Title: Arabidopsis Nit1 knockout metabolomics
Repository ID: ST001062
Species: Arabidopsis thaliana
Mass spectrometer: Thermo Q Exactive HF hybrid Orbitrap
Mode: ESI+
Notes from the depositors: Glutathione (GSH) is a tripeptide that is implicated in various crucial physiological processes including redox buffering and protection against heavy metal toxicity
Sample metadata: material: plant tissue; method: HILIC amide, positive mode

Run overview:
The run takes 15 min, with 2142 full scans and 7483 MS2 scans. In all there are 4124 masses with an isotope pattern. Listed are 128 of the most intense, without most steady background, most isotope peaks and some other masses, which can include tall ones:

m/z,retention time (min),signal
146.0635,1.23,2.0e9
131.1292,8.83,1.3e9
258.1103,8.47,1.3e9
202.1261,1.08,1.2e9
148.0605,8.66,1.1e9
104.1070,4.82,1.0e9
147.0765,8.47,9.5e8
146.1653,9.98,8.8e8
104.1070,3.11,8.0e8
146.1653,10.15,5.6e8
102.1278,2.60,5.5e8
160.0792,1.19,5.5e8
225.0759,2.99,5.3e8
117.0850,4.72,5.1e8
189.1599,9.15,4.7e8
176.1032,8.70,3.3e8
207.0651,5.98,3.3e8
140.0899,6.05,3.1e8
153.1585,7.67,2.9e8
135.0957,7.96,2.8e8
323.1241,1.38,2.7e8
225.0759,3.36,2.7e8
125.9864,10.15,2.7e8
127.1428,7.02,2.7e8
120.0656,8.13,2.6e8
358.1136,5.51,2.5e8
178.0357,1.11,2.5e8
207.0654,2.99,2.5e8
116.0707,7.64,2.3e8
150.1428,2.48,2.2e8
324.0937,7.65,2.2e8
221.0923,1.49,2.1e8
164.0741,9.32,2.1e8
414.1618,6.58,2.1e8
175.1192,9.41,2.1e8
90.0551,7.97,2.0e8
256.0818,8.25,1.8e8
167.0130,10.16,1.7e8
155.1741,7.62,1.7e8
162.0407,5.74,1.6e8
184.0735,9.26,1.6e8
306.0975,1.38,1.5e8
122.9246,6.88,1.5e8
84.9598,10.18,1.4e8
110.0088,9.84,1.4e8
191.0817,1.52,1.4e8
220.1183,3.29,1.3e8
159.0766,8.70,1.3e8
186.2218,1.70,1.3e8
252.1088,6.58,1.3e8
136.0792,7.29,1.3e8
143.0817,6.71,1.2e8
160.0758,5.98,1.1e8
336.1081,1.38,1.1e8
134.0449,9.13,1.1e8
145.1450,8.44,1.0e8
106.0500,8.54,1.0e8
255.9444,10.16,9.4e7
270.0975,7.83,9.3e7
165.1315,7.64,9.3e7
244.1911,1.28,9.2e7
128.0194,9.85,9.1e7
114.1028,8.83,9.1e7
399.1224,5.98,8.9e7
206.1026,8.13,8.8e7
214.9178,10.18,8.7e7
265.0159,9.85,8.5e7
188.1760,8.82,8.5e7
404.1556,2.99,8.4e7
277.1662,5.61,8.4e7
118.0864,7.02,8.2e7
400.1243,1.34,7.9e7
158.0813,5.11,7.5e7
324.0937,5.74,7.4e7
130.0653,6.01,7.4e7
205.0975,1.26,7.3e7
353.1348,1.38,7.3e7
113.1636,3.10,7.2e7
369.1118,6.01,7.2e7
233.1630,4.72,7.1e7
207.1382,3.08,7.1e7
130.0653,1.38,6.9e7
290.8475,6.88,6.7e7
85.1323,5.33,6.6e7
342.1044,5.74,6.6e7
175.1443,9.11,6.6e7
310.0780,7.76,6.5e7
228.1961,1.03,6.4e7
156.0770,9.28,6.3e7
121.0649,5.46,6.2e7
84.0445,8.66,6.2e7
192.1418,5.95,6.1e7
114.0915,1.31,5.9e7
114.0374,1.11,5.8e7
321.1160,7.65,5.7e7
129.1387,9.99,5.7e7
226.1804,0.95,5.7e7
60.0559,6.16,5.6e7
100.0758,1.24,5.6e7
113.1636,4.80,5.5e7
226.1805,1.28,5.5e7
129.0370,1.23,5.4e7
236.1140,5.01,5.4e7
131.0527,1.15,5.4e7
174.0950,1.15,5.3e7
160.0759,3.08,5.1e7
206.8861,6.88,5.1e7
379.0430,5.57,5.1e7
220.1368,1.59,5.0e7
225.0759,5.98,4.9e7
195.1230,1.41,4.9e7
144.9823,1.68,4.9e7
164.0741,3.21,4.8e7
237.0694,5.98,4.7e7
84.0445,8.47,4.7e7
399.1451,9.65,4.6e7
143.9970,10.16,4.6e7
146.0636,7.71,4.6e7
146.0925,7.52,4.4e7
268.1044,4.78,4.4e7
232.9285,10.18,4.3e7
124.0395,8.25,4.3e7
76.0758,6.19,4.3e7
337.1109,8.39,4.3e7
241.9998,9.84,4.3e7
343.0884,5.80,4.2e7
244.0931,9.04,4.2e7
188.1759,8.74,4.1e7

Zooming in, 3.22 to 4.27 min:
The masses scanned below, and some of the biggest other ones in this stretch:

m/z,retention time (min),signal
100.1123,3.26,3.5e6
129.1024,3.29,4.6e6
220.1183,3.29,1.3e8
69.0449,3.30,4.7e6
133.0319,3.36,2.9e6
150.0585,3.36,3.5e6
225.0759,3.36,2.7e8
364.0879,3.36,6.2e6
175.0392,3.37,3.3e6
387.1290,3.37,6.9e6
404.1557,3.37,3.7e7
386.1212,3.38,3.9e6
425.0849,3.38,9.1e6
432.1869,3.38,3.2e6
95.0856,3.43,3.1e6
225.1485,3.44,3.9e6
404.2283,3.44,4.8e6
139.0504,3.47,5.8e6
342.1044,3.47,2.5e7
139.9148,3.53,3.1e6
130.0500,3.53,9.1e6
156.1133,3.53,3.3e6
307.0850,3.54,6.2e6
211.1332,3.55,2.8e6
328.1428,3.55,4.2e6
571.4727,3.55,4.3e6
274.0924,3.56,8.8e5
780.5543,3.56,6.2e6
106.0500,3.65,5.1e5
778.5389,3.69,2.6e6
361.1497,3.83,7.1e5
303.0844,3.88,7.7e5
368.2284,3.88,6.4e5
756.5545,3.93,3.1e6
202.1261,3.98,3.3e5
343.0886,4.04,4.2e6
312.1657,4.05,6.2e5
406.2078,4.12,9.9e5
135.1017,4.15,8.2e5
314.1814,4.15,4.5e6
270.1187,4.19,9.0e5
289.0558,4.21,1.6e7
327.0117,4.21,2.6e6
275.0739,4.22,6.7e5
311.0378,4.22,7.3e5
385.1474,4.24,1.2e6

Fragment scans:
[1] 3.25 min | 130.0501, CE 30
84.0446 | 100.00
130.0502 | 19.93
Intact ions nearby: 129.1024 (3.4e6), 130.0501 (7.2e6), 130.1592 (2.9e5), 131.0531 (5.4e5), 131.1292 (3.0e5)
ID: Precursor loses CH2O2 to 84.0446. C5H8NO3+; most likely C5H7NO3 as [M+H]+. No structure assigned.
Candidates for C5H7NO3 [M+H]+, with the chance of each: Pyroglutamic acid, O=C1CCC(C(=O)O)N1 (0.36); (3-methyl-4-oxoazetidin-2-yl) formate, CC1C(=O)NC1OC=O (0.05); not listed (0.59)

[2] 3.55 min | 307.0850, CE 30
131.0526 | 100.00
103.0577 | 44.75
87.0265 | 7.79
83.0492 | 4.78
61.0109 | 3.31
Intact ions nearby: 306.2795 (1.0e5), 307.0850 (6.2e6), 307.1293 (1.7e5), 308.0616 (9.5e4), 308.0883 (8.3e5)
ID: Tentative composition C12H19O7S+.

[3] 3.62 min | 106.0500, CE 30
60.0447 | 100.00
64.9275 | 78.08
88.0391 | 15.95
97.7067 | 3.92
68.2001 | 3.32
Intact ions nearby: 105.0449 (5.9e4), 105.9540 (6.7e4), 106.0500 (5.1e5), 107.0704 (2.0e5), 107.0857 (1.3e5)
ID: Precursor loses H2O to 88.0391, CH2O2 to 60.0447. C3H8NO3+; most likely C3H7NO3 as [M+H]+. No structure assigned.
Candidates for C3H7NO3 [M+H]+, with the chance of each: SERINE, NC(CO)C(=O)O (0.41); not listed (0.59)

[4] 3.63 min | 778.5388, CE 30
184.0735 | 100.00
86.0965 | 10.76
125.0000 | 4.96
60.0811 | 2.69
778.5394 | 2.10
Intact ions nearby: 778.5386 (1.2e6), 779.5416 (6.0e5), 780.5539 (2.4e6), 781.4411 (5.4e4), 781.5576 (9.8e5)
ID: [M+H]+ of PC 36:6, C44H76NO8P (rule-based lipid annotation).

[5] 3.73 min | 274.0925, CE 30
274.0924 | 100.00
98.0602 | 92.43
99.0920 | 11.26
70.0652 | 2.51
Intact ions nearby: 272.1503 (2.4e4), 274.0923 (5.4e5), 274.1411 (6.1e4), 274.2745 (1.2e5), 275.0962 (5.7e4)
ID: Formula C11H15NO7 ([M+H]+), rings plus double bonds: 5. No structure assigned.

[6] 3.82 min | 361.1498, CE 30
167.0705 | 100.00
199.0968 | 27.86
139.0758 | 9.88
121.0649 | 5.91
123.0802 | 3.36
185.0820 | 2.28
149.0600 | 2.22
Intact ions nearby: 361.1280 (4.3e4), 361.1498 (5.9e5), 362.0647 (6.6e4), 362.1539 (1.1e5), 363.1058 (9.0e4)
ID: C16H25O9+; most likely C16H24O9 as [M+H]+. No structure assigned.
Candidates for C16H24O9 [M+H]+, with the chance of each: COC(=O)C1=COC(OC2OC(CO)C(O)C(O)C2O)C2CCCC12 (in silico) (0.13); not listed (0.87)

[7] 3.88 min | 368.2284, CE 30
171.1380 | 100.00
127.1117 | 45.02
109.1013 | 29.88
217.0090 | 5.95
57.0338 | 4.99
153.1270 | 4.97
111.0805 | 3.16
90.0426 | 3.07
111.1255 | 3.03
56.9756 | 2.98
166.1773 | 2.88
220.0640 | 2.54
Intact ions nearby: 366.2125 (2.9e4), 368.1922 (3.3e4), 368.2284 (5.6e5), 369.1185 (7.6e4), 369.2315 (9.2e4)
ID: C16H34NO8+; most likely C16H30O8 as [M+NH4]+. No structure assigned.

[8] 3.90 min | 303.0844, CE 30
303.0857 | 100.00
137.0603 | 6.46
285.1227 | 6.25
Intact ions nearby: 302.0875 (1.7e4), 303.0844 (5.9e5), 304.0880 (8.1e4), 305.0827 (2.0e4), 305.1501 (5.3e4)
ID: C11H20KO7+; most likely C11H20O7 as [M+K]+. No structure assigned. Another ion of the same compound would help confirm this.

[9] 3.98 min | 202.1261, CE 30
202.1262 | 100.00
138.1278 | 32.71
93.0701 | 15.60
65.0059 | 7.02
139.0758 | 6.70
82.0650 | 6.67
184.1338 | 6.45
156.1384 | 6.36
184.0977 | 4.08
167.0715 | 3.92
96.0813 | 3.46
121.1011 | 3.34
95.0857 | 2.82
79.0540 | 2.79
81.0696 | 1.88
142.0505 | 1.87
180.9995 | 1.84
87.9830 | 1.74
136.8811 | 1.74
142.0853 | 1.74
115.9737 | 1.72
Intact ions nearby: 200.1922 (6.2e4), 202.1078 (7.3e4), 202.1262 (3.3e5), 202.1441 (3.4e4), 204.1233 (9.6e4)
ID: Likely 9-methanesulfinylnonanenitrile, C[S+]([O-])CCCCCCCCC#N or a close isomer (C10H19NOS, [M+H]+).
Candidates for C10H19NOS [M+H]+, with the chance of each: 9-methanesulfinylnonanenitrile, C[S+]([O-])CCCCCCCCC#N (0.45); not listed (0.55)

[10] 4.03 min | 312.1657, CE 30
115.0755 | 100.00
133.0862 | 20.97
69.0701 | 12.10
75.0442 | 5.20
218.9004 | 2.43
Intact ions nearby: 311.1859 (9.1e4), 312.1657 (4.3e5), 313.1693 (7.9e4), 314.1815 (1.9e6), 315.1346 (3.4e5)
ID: The ion is C12H26NO8+.

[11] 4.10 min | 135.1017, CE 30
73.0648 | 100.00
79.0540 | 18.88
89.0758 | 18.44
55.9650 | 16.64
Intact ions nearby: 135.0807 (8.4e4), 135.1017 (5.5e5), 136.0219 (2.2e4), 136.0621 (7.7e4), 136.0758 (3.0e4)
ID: The ion is C6H15O3+. Possibly formed in the source.

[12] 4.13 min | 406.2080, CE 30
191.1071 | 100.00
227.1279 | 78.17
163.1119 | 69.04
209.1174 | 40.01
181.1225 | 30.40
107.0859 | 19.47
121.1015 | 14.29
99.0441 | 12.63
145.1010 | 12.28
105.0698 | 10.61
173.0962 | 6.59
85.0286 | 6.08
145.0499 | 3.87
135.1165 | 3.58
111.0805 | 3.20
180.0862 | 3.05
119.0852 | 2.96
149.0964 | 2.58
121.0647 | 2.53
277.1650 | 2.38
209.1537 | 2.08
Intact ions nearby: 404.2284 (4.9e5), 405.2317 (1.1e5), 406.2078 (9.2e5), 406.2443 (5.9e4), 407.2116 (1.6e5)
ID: C18H32NO9+; most likely C18H28O9 as [M+NH4]+. No structure assigned.
Candidates for C18H28O9 [M+NH4]+, with the chance of each: 12:4+3O fatty acyl hexoside, O=C(O)CC1CCC(=O)C1CC=CCCOC1OC(CO)C(O)C(O)C1O (0.06); CC=CC(CC1C(=O)CCC1CC(=O)O)OC1OC(CO)C(O)C(O)C1O (0.05); not listed (0.89)

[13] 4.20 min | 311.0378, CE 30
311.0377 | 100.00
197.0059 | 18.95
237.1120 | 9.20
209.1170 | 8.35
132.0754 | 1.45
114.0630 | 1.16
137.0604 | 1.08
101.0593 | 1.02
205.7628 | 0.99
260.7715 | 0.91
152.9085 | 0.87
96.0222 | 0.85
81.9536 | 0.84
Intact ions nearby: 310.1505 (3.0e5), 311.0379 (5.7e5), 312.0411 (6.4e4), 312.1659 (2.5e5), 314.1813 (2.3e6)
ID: The ion is C11H12NaO9+. Another ion of the same compound would help confirm this.

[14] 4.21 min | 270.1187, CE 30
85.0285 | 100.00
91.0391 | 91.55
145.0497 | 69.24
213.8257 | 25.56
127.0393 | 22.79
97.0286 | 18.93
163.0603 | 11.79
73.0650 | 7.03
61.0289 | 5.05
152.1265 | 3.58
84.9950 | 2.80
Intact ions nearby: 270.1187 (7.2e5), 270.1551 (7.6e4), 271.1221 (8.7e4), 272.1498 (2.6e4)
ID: C9H20NO8+; most likely C9H16O8 as [M+NH4]+. No structure assigned.

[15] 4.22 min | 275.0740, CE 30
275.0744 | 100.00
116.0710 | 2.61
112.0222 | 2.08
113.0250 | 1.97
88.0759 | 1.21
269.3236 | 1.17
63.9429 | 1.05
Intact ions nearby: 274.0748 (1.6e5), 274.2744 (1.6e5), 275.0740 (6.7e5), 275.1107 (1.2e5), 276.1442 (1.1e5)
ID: Comes out with scan 14, and together they fit one molecule, C9H16O8, as [M+NH4]+ there and [M+Na]+ here. So this ion is probably C9H16NaO8+.

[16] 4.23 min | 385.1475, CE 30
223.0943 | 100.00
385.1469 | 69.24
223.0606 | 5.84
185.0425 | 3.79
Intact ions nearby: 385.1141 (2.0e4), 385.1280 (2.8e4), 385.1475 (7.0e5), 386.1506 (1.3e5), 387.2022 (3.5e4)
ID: C16H26NaO9+; most likely C16H26O9 as [M+Na]+. No structure assigned.

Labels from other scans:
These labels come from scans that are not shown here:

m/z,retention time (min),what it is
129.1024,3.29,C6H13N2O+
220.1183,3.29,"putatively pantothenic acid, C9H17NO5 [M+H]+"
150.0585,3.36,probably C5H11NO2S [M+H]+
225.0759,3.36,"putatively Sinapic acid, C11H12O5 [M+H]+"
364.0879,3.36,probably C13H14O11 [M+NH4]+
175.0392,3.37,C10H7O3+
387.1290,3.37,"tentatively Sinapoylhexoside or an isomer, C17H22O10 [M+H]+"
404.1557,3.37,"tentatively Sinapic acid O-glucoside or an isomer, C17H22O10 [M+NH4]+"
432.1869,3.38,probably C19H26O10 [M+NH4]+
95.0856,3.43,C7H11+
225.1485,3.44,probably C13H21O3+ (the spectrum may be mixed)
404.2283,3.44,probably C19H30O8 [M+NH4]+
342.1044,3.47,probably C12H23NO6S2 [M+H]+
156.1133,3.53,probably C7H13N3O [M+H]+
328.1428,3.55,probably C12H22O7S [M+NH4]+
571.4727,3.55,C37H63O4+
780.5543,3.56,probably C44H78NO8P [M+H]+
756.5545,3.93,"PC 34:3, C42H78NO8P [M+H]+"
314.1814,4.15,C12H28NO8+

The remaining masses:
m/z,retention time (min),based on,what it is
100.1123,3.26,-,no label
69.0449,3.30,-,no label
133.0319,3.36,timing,probably [M+H-NH3]+ of the molecule that gives 150.0585 (C5H11NO2S)
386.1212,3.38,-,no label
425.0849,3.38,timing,probably [M+K]+ of the molecule that gives 404.1557 (tentatively Sinapic acid O-glucoside or an isomer)
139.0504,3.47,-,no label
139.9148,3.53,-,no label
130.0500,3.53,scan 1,probably C5H7NO3 [M+H]+
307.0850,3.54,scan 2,tentatively C12H19O7S+
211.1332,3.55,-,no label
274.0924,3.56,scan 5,probably C11H15NO7 [M+H]+
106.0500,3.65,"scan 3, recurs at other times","probably C3H7NO3 [M+H]+ (perhaps background, or a peak's tail)"
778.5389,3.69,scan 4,"PC 36:6, C44H76NO8P [M+H]+"
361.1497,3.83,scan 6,probably C16H24O9 [M+H]+
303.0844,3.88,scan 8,probably C11H20O7 [M+K]+
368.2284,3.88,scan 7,probably C16H30O8 [M+NH4]+
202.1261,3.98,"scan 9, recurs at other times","likely 9-methanesulfinylnonanenitrile or an isomer, C10H19NOS [M+H]+ (perhaps background, or a peak's tail)"
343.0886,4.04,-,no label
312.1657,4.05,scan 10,C12H26NO8+
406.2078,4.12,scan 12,probably C18H28O9 [M+NH4]+
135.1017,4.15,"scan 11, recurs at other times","C6H15O3+ (perhaps background, or a peak's tail)"
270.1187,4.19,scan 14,probably C9H16O8 [M+NH4]+
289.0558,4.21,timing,probably [M+H]+ of the molecule that gives 311.0378 (C11H12O9)
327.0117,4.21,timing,probably [M+K]+ of the molecule that gives 311.0378 (C11H12O9)
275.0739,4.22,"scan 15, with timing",probably [M+Na]+ of the molecule that gives 270.1187 (C9H16O8)
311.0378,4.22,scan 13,"probably C11H12NaO9+, which with 289.0558 and 327.0117 fits [M+Na]+ of C11H12O9"
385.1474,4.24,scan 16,probably C16H26O9 [M+Na]+

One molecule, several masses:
- At 3.36 min, 2 masses probably come from one molecule, C5H11NO2S: 150.0585 [M+H]+ and 133.0319 [M+H-NH3]+.
- At 3.37 min, 2 masses probably come from one molecule, tentatively Sinapic acid O-glucoside or an isomer (C17H22O10): 404.1557 [M+NH4]+ and 425.0849 [M+K]+.
- At 4.19 min, 2 masses probably come from one molecule, C9H16O8: 270.1187 [M+NH4]+ and 275.0739 [M+Na]+.
- At 4.22 min, 3 masses probably come from one molecule, C11H12O9: 311.0378 [M+Na]+, 289.0558 [M+H]+ and 327.0117 [M+K]+.